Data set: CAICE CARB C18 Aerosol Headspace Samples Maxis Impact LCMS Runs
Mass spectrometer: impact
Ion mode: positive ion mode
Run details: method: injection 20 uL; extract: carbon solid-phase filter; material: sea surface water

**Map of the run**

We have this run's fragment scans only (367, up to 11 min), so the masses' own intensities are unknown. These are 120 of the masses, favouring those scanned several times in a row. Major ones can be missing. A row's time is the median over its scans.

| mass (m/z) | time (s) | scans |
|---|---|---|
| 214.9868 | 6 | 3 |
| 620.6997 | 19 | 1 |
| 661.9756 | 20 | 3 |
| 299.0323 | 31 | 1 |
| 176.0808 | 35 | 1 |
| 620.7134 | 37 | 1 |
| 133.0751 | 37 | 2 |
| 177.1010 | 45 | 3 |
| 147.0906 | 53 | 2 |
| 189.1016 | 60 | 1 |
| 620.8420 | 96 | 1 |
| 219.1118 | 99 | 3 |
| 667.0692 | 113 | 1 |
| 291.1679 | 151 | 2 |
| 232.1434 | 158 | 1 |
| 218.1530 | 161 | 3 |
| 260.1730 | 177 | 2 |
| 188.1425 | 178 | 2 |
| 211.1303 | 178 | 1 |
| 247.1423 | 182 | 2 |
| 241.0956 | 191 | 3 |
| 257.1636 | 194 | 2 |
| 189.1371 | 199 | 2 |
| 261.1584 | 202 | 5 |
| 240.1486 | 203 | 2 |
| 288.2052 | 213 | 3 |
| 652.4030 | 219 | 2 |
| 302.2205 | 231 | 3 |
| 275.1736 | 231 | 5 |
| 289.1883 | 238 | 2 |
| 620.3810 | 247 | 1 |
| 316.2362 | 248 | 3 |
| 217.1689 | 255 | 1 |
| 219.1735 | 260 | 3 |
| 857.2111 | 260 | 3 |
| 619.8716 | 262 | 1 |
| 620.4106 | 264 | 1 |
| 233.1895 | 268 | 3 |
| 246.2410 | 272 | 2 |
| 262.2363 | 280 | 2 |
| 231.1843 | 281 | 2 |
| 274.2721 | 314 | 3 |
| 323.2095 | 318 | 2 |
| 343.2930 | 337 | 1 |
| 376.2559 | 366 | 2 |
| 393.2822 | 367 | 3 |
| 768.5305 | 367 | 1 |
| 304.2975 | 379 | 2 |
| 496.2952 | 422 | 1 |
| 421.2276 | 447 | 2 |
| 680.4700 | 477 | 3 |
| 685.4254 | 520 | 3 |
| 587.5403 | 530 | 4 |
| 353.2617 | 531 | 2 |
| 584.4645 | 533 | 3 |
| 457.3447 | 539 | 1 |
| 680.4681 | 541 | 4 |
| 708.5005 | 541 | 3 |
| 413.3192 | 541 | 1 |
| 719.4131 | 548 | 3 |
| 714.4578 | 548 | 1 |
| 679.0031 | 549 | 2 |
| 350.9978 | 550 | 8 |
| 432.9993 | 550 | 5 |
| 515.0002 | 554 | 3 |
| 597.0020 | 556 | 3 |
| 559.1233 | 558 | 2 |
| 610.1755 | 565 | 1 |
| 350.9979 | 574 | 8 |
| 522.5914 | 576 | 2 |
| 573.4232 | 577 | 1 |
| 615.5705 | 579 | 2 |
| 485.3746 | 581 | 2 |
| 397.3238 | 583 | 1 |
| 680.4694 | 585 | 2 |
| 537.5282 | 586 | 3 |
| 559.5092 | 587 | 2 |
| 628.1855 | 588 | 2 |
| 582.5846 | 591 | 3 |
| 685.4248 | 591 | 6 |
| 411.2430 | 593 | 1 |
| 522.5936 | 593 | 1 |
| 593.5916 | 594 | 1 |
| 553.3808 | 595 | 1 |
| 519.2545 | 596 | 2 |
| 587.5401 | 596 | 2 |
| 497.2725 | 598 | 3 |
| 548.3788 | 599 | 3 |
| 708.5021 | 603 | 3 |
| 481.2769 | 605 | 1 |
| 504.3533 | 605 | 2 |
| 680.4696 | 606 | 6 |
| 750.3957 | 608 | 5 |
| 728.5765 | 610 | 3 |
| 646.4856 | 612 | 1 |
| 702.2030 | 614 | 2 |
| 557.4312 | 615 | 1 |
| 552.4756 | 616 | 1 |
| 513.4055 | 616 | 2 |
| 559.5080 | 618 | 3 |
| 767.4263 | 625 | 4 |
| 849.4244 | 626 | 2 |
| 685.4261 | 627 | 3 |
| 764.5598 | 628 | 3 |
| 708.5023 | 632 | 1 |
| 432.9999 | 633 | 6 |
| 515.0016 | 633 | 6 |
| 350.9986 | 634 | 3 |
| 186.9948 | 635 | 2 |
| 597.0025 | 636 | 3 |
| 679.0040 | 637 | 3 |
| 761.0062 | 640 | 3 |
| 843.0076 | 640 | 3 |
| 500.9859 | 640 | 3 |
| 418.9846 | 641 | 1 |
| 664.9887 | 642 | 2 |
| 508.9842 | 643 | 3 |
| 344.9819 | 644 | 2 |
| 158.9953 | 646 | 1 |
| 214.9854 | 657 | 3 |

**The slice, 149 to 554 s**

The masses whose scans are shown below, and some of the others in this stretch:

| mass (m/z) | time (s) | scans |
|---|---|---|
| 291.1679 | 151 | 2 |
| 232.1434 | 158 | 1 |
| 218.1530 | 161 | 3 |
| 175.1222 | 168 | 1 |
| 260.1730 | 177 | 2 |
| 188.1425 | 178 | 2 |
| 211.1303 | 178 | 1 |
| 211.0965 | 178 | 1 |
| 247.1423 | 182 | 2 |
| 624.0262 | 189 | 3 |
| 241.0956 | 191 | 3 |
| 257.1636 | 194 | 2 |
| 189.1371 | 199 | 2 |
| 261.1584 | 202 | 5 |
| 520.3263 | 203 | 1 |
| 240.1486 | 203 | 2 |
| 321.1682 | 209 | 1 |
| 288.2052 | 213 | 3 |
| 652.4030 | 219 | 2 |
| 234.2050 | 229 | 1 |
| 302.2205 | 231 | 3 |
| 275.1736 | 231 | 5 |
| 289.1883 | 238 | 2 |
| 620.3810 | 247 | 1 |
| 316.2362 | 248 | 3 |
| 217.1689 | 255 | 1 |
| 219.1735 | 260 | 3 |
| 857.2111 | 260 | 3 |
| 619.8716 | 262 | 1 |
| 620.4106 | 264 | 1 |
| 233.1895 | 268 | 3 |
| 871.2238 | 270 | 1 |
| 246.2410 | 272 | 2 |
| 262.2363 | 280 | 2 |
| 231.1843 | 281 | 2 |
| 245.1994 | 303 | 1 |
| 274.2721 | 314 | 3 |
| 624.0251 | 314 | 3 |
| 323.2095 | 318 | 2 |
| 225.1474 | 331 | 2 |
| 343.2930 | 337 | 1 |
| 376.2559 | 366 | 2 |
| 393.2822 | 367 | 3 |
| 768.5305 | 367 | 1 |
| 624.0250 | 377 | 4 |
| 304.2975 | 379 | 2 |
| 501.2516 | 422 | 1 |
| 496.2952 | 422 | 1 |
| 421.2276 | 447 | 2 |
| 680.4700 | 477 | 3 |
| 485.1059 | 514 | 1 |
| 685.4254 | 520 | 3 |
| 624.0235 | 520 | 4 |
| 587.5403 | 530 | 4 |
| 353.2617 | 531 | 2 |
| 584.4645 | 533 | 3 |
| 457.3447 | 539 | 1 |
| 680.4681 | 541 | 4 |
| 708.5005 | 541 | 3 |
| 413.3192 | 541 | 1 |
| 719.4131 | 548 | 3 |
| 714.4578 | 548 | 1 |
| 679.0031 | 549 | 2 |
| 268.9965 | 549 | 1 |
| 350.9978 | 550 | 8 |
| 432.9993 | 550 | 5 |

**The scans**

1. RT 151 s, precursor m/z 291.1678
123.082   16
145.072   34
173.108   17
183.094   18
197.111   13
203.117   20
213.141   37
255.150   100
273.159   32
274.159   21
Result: Tentative composition C16H23N2O3+. A better scan would help confirm this. (p = 0.80).
Annotated peaks:
m/z 273.159 C16H21N2O2+ loss of H2O
m/z 255.150 C16H19N2O+ loss of 2 H2O
m/z 213.141 C14H17N2+ loss of C2H6O3
m/z 203.117 C12H15N2O+ loss of C4H8O2
m/z 173.108 C11H13N2+

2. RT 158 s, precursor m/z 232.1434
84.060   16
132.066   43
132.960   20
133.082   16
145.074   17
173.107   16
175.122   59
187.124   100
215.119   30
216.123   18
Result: Tentative composition C13H18N3O+. (p = 0.59).
Annotated peaks:
m/z 215.119 C13H15N2O+ loss of NH3
m/z 187.124 C12H15N2+ loss of CH3NO
m/z 175.122 C11H15N2+ loss of C2H3NO
m/z 173.107 C11H13N2+ loss of C2H5NO
m/z 145.074 C9H9N2+ loss of C4H9NO

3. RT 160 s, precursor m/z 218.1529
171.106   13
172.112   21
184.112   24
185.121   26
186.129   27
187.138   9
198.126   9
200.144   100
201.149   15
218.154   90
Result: C14H20NO+; most likely C14H19NO as [M+H]+. No structure assigned. (p = 0.94).
Annotated peaks:
m/z 218.154 C14H20NO+ (precursor)
m/z 200.144 C14H18N+ loss of H2O
m/z 186.129 C13H16N+ loss of CH4O
m/z 184.112 C13H14N+
m/z 172.112 C12H14N+ loss of C2H6O

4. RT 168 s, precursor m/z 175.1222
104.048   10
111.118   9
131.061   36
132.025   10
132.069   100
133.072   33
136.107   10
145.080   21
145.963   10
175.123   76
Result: C11H15N2+; most likely C11H14N2 as [M+H]+. No structure assigned. A better scan would help confirm this. (p = 0.83).
Annotated peaks:
m/z 175.123 C11H15N2+ (precursor)
m/z 131.061 C8H7N2+ loss of C3H8
m/z 104.048 C7H6N+ loss of C4H9N
Possible structures for C11H14N2 [M+H]+ (probability):
2-Butyl-1H-benzimidazole, CCCCc1nc2ccccc2[nH]1: 39%
other: 61%

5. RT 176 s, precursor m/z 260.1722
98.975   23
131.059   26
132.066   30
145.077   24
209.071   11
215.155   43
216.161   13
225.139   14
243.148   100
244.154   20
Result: C15H22N3O+; most likely C15H21N3O as [M+H]+. No structure assigned. A better scan would help confirm this. (p = 0.92).
Annotated peaks:
m/z 243.148 C15H19N2O+ loss of NH3
m/z 225.139 C15H17N2+ loss of H2O + NH3
m/z 215.155 C14H19N2+ loss of CH3NO
m/z 145.077 C9H9N2+
m/z 131.059 C8H7N2+
Possible structures for C15H21N3O [M+H]+ (probability):
NC(=O)CCCCCCCc1nc2ccccc2[nH]1 (in silico): 16%
other: 84%

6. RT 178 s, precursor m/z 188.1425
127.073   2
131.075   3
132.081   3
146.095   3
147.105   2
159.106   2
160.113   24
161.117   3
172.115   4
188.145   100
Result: C13H18N+; most likely C13H17N as [M+H]+. No structure assigned. (p = 0.91).
Annotated peaks:
m/z 188.145 C13H18N+ (precursor)
m/z 160.113 C11H14N+ loss of C2H4
m/z 146.095 C10H12N+ loss of C3H6
m/z 132.081 C9H10N+ loss of C4H8
Possible structures for C13H17N [M+H]+ (probability):
1,2,3,4,5,6,7,8-octahydroacridine, c1c2c(nc3c1CCCC3)CCCC2: 15%
other: 85%

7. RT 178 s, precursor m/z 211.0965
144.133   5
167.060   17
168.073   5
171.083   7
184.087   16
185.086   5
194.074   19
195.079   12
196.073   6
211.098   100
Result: C12H11N4+; most likely C12H10N4 as [M+H]+. No structure assigned.

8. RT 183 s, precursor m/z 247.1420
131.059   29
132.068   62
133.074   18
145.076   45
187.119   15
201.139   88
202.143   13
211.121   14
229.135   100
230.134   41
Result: Tentative composition C14H19N2O2+. (p = 0.75).
Annotated peaks:
m/z 229.135 C14H17N2O+ loss of H2O
m/z 211.121 C14H15N2+ loss of 2 H2O
m/z 201.139 C13H17N2+ loss of CH2O2
m/z 145.076 C9H9N2+
m/z 131.059 C8H7N2+

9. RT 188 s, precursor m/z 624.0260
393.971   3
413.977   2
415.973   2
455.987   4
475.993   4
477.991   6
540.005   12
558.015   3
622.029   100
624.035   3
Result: Reads as inorganic or metal-containing ion. A better scan would help confirm this. (p = 0.51)

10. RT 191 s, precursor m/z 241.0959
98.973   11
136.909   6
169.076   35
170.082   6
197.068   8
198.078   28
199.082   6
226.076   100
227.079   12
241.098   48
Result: C14H13N2O2+; most likely C14H12N2O2 as [M+H]+. No structure assigned. A better scan would help confirm this. (p = 0.77).
Annotated peaks:
m/z 241.098 C14H13N2O2+ (precursor)
m/z 169.076 C11H9N2+ loss of C3H4O2

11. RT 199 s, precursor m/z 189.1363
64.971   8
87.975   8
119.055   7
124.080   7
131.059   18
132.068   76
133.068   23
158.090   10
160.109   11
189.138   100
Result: Tentative composition C12H17N2+. (p = 0.68).
Annotated peaks:
m/z 189.138 C12H17N2+ (precursor)
m/z 131.059 C8H7N2+ loss of C4H10
Possible structures for C12H16N2 [M+H]+ (probability):
2-pentyl-1H-benzimidazole, CCCCCc1nc2ccccc2[nH]1: 14%
2-(3-methylbutyl)-1H-pyrrolo[2,3-b]pyridine, CC(C)CCc1cc2cccnc2[nH]1: 4%
other: 82%

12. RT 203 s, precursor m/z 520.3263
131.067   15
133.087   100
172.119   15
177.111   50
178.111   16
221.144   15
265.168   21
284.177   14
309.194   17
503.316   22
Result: Tentative composition C22H50NO12+. A better scan would help confirm this.

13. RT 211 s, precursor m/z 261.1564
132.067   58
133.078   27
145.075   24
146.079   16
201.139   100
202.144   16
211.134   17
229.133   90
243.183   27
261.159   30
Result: Tentative composition C15H21N2O2+. A better scan would help confirm this. (p = 0.82).
Annotated peaks:
m/z 261.159 C15H21N2O2+ (precursor)
m/z 229.133 C14H17N2O+ loss of CH4O
m/z 201.139 C13H17N2+ loss of C2H4O2
m/z 145.075 C9H9N2+

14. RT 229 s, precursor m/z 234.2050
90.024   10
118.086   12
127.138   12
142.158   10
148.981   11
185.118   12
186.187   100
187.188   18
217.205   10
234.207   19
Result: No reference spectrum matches. Tentative formulas, best first: C12H28NO3+, score 0.10. Small ions: 142.158 C9H20N+, 118.086 C5H12NO2+.

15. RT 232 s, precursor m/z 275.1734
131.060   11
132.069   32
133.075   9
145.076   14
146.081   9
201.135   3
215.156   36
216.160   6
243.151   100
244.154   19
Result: C16H23N2O2+; most likely C16H22N2O2 as [M+H]+. No structure assigned. (p = 0.98).
Annotated peaks:
m/z 243.151 C15H19N2O+ loss of CH4O
m/z 215.156 C14H19N2+ loss of C2H4O2
m/z 145.076 C9H9N2+
m/z 131.060 C8H7N2+
Possible structures for C16H22N2O2 [M+H]+ (probability):
COC(=O)CCCCCCCc1nc2ccccc2[nH]1 (in silico): 22%
other: 78%

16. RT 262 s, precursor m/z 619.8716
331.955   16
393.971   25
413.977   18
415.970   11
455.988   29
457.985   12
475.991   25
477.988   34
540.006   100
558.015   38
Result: Reads as inorganic or metal-containing ion. (p = 0.80)

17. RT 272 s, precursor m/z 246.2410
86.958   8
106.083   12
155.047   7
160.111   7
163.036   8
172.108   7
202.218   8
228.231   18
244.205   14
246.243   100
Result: Tentative composition C14H32NO2+.

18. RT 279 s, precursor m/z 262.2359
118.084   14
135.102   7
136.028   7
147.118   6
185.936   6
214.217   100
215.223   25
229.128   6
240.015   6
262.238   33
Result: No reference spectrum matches. Tentative formulas, best first: C14H32NO3+, score 0.26. Small ions: 118.084 C5H12NO2+.

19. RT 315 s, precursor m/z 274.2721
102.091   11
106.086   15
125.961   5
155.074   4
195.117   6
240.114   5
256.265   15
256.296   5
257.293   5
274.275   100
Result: Ion formula C16H36NO2+; adduct and structure open.

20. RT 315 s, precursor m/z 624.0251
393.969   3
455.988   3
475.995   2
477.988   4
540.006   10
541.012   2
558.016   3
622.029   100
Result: Reads as inorganic or metal-containing ion. A better scan would help confirm this. (p = 0.61)

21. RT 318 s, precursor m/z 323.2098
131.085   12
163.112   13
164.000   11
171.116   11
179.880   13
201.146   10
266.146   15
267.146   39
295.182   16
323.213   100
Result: Tentative composition C21H27N2O+. A better scan would help confirm this.

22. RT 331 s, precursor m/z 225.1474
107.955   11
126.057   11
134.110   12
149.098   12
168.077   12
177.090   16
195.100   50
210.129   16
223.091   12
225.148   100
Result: Tentative composition C13H21O3+.

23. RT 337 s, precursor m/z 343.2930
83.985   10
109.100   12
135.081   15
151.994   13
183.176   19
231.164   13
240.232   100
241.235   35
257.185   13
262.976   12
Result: Ion formula C19H39N2O3+; adduct and structure open. (p = 0.93). Class: Carboxylic acids and derivatives.
Annotated peaks:
m/z 257.185 C13H25N2O3+ loss of C6H14
m/z 240.232 C15H30NO+
m/z 183.176 C12H23O+
m/z 135.081 C9H11O+
m/z 109.100 C8H13+

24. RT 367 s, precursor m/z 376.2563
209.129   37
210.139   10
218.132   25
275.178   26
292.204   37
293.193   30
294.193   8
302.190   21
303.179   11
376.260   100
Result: Tentative composition C21H34N3O3+. A better scan would help confirm this.

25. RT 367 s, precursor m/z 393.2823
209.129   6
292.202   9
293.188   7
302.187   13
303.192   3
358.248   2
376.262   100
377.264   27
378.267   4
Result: [M+NH4]+ of C21H33N3O3; best candidate, uncertain: CC(C)(C)C(=O)Nc1cc(NC(=O)C(C)(C)C)cc(NC(=O)C(C)(C)C)c1. (p = 0.67). Class: Benzene and substituted derivatives.
Annotated peaks:
m/z 376.262 C21H34N3O3+ loss of NH3
m/z 292.202 C16H26N3O2+
m/z 209.129 C11H17N2O2+
Possible structures for C21H33N3O3 [M+NH4]+ (probability):
CC(C)(C)C(=O)Nc1cc(NC(=O)C(C)(C)C)cc(NC(=O)C(C)(C)C)c1: 67%
N-[3,5-bis(2-methylbutanoylamino)phenyl]-2-methylbutanamide, CCC(C)C(=O)Nc1cc(NC(=O)C(C)CC)cc(NC(=O)C(C)CC)c1: 5%
other: 28%

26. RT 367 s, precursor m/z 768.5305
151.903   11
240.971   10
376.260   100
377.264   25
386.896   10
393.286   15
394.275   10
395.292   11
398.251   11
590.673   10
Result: Appears at about the same time as scan 25, and together they fit one molecule, C21H33N3O3, as [M+NH4]+ there and [2M+NH4]+ here. So this ion is probably C42H70N7O6+.

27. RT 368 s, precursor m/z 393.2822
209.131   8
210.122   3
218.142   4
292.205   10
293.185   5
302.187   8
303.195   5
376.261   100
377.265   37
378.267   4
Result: [M+NH4]+ of C21H33N3O3; best candidate, uncertain: CC(C)(C)C(=O)Nc1cc(NC(=O)C(C)(C)C)cc(NC(=O)C(C)(C)C)c1. (p = 0.64). Class: Benzene and substituted derivatives.
Annotated peaks:
m/z 376.261 C21H34N3O3+ loss of NH3
m/z 303.195 C19H27O3+ loss of C2H10N4
m/z 293.185 C16H25N2O3+
m/z 292.205 C16H26N3O2+
Possible structures for C21H33N3O3 [M+NH4]+ (probability):
CC(C)(C)C(=O)Nc1cc(NC(=O)C(C)(C)C)cc(NC(=O)C(C)(C)C)c1: 64%
N-[3,5-bis(2-methylbutanoylamino)phenyl]-2-methylbutanamide, CCC(C)C(=O)Nc1cc(NC(=O)C(C)CC)cc(NC(=O)C(C)CC)c1: 5%
other: 31%

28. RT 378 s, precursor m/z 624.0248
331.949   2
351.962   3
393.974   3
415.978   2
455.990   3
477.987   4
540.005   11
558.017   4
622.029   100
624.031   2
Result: Reads as inorganic or metal-containing ion. A better scan would help confirm this. (p = 0.58)

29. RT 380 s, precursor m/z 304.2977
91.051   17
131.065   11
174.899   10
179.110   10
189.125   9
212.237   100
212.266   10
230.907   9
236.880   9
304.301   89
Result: Ion formula C21H38N+; adduct and structure open. (p = 0.98). Class: Benzene and substituted derivatives.
Annotated peaks:
m/z 304.301 C21H38N+ (precursor)
m/z 212.237 C14H30N+ loss of C7H8

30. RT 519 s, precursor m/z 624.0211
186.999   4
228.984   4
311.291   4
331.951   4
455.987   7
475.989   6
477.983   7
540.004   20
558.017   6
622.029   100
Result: Reads as inorganic or metal-containing ion. A better scan would help confirm this. (p = 0.73)

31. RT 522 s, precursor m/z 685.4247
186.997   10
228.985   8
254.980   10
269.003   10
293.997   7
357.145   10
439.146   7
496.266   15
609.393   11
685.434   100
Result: Tentative composition C42H63NaO4P+. Another ion of the same compound would help confirm this.

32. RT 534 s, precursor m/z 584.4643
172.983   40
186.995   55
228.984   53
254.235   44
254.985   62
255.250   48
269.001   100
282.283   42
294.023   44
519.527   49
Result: Tentative composition C30H66NO9+. A better scan would help confirm this. Some main peaks are unassigned, so the spectrum may be mixed.

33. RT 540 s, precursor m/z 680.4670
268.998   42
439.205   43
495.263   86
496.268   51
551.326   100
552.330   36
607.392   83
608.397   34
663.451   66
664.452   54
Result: Tentative composition C42H67NO4P+. (p = 0.63).
Annotated peaks:
m/z 664.452 C41H63NO4P+ loss of CH4
m/z 663.451 C42H64O4P+ loss of NH3
m/z 607.392 C38H56O4P+ loss of C4H11N
m/z 551.326 C34H48O4P+
m/z 495.263 C30H40O4P+
m/z 439.205 C26H32O4P+

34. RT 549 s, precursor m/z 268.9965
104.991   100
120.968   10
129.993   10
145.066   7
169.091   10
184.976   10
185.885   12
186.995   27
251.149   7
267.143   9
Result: Probably not a sample metabolite as such: salt cluster ion, C6H9O6Na4+. A better scan would help confirm this. (p = 0.94)

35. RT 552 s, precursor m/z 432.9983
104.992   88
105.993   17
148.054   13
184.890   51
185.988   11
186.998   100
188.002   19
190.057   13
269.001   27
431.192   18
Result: Probably not a sample metabolite as such: salt cluster ion, C10H15O10Na6+. A better scan would help confirm this. (p = 0.67)

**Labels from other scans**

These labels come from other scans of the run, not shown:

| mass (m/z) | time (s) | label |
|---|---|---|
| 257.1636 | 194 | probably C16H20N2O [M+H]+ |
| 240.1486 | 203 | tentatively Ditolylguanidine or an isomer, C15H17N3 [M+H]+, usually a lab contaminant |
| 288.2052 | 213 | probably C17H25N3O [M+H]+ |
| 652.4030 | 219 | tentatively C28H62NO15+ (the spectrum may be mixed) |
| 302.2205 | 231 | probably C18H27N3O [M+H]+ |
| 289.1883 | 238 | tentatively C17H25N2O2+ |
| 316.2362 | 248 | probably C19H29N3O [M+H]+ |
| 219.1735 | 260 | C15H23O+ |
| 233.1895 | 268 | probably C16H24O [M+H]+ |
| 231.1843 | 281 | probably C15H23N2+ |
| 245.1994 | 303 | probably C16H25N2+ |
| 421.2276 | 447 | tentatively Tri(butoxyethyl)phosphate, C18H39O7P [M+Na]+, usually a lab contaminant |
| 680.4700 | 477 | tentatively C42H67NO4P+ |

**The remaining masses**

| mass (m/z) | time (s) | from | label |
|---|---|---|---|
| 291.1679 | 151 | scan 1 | tentatively C16H23N2O3+ |
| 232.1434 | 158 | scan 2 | tentatively C13H18N3O+ |
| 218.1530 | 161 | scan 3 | probably C14H19NO [M+H]+ |
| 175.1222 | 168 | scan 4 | probably C11H14N2 [M+H]+ |
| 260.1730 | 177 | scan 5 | probably C15H21N3O [M+H]+ |
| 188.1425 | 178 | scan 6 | probably C13H17N [M+H]+ |
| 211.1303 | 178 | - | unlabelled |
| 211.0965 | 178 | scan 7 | probably C12H10N4 [M+H]+ |
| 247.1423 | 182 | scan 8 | tentatively C14H19N2O2+ |
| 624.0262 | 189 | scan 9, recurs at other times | probably an inorganic or metal-containing ion (perhaps background, or a peak's tail) |
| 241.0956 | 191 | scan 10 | probably C14H12N2O2 [M+H]+ |
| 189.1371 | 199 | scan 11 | tentatively C12H17N2+ |
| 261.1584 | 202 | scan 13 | tentatively C15H21N2O2+ |
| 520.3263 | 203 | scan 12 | tentatively C22H50NO12+ |
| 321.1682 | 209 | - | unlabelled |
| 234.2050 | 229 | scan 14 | unlabelled |
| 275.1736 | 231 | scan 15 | probably C16H22N2O2 [M+H]+ |
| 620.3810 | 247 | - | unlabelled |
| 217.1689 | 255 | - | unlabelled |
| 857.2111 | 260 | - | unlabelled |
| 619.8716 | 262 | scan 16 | probably an inorganic or metal-containing ion |
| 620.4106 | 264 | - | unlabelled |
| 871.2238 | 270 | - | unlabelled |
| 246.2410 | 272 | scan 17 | tentatively C14H32NO2+ |
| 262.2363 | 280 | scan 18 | unlabelled |
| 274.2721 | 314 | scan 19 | probably C16H36NO2+ |
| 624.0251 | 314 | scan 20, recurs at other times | probably an inorganic or metal-containing ion (perhaps background, or a peak's tail) |
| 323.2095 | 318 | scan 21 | tentatively C21H27N2O+ |
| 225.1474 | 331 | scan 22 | tentatively C13H21O3+ |
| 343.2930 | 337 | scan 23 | C19H39N2O3+ |
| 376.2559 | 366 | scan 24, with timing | probably [M+H]+ of the molecule that gives 393.2822 (C21H33N3O3), usually a lab contaminant |
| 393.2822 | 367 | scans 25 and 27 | tentatively CC(C)(C)C(=O)Nc1cc(NC(=O)C(C)(C)C)cc(NC(=O)C(C)(C)C)c1, C21H33N3O3 [M+NH4]+, usually a lab contaminant |
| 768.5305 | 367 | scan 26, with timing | probably [2M+NH4]+ of the molecule that gives 393.2822 (C21H33N3O3), usually a lab contaminant |
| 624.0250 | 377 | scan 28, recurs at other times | probably an inorganic or metal-containing ion (perhaps background, or a peak's tail) |
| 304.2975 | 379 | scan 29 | C21H38N+ |
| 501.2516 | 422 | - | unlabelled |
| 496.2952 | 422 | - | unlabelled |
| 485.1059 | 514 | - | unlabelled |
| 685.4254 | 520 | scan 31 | tentatively C42H63NaO4P+ |
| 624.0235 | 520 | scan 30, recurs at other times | probably an inorganic or metal-containing ion (perhaps background, or a peak's tail) |
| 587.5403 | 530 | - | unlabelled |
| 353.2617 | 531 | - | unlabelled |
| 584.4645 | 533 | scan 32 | tentatively C30H66NO9+ (the spectrum may be mixed) |
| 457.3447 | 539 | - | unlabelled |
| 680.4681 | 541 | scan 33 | tentatively C42H67NO4P+ |
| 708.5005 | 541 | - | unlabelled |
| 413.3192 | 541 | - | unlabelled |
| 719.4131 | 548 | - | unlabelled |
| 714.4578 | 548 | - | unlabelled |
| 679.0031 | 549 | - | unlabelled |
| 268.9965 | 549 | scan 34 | probably a salt cluster ion |
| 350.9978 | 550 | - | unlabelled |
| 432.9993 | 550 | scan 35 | probably a salt cluster ion |

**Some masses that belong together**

- At 367 s, 3 masses probably come from one molecule, tentatively CC(C)(C)C(=O)Nc1cc(NC(=O)C(C)(C)C)cc(NC(=O)C(C)(C)C)c1 (C21H33N3O3), usually a lab contaminant: 393.2822 [M+NH4]+, 376.2559 [M+H]+ and 768.5305 [2M+NH4]+.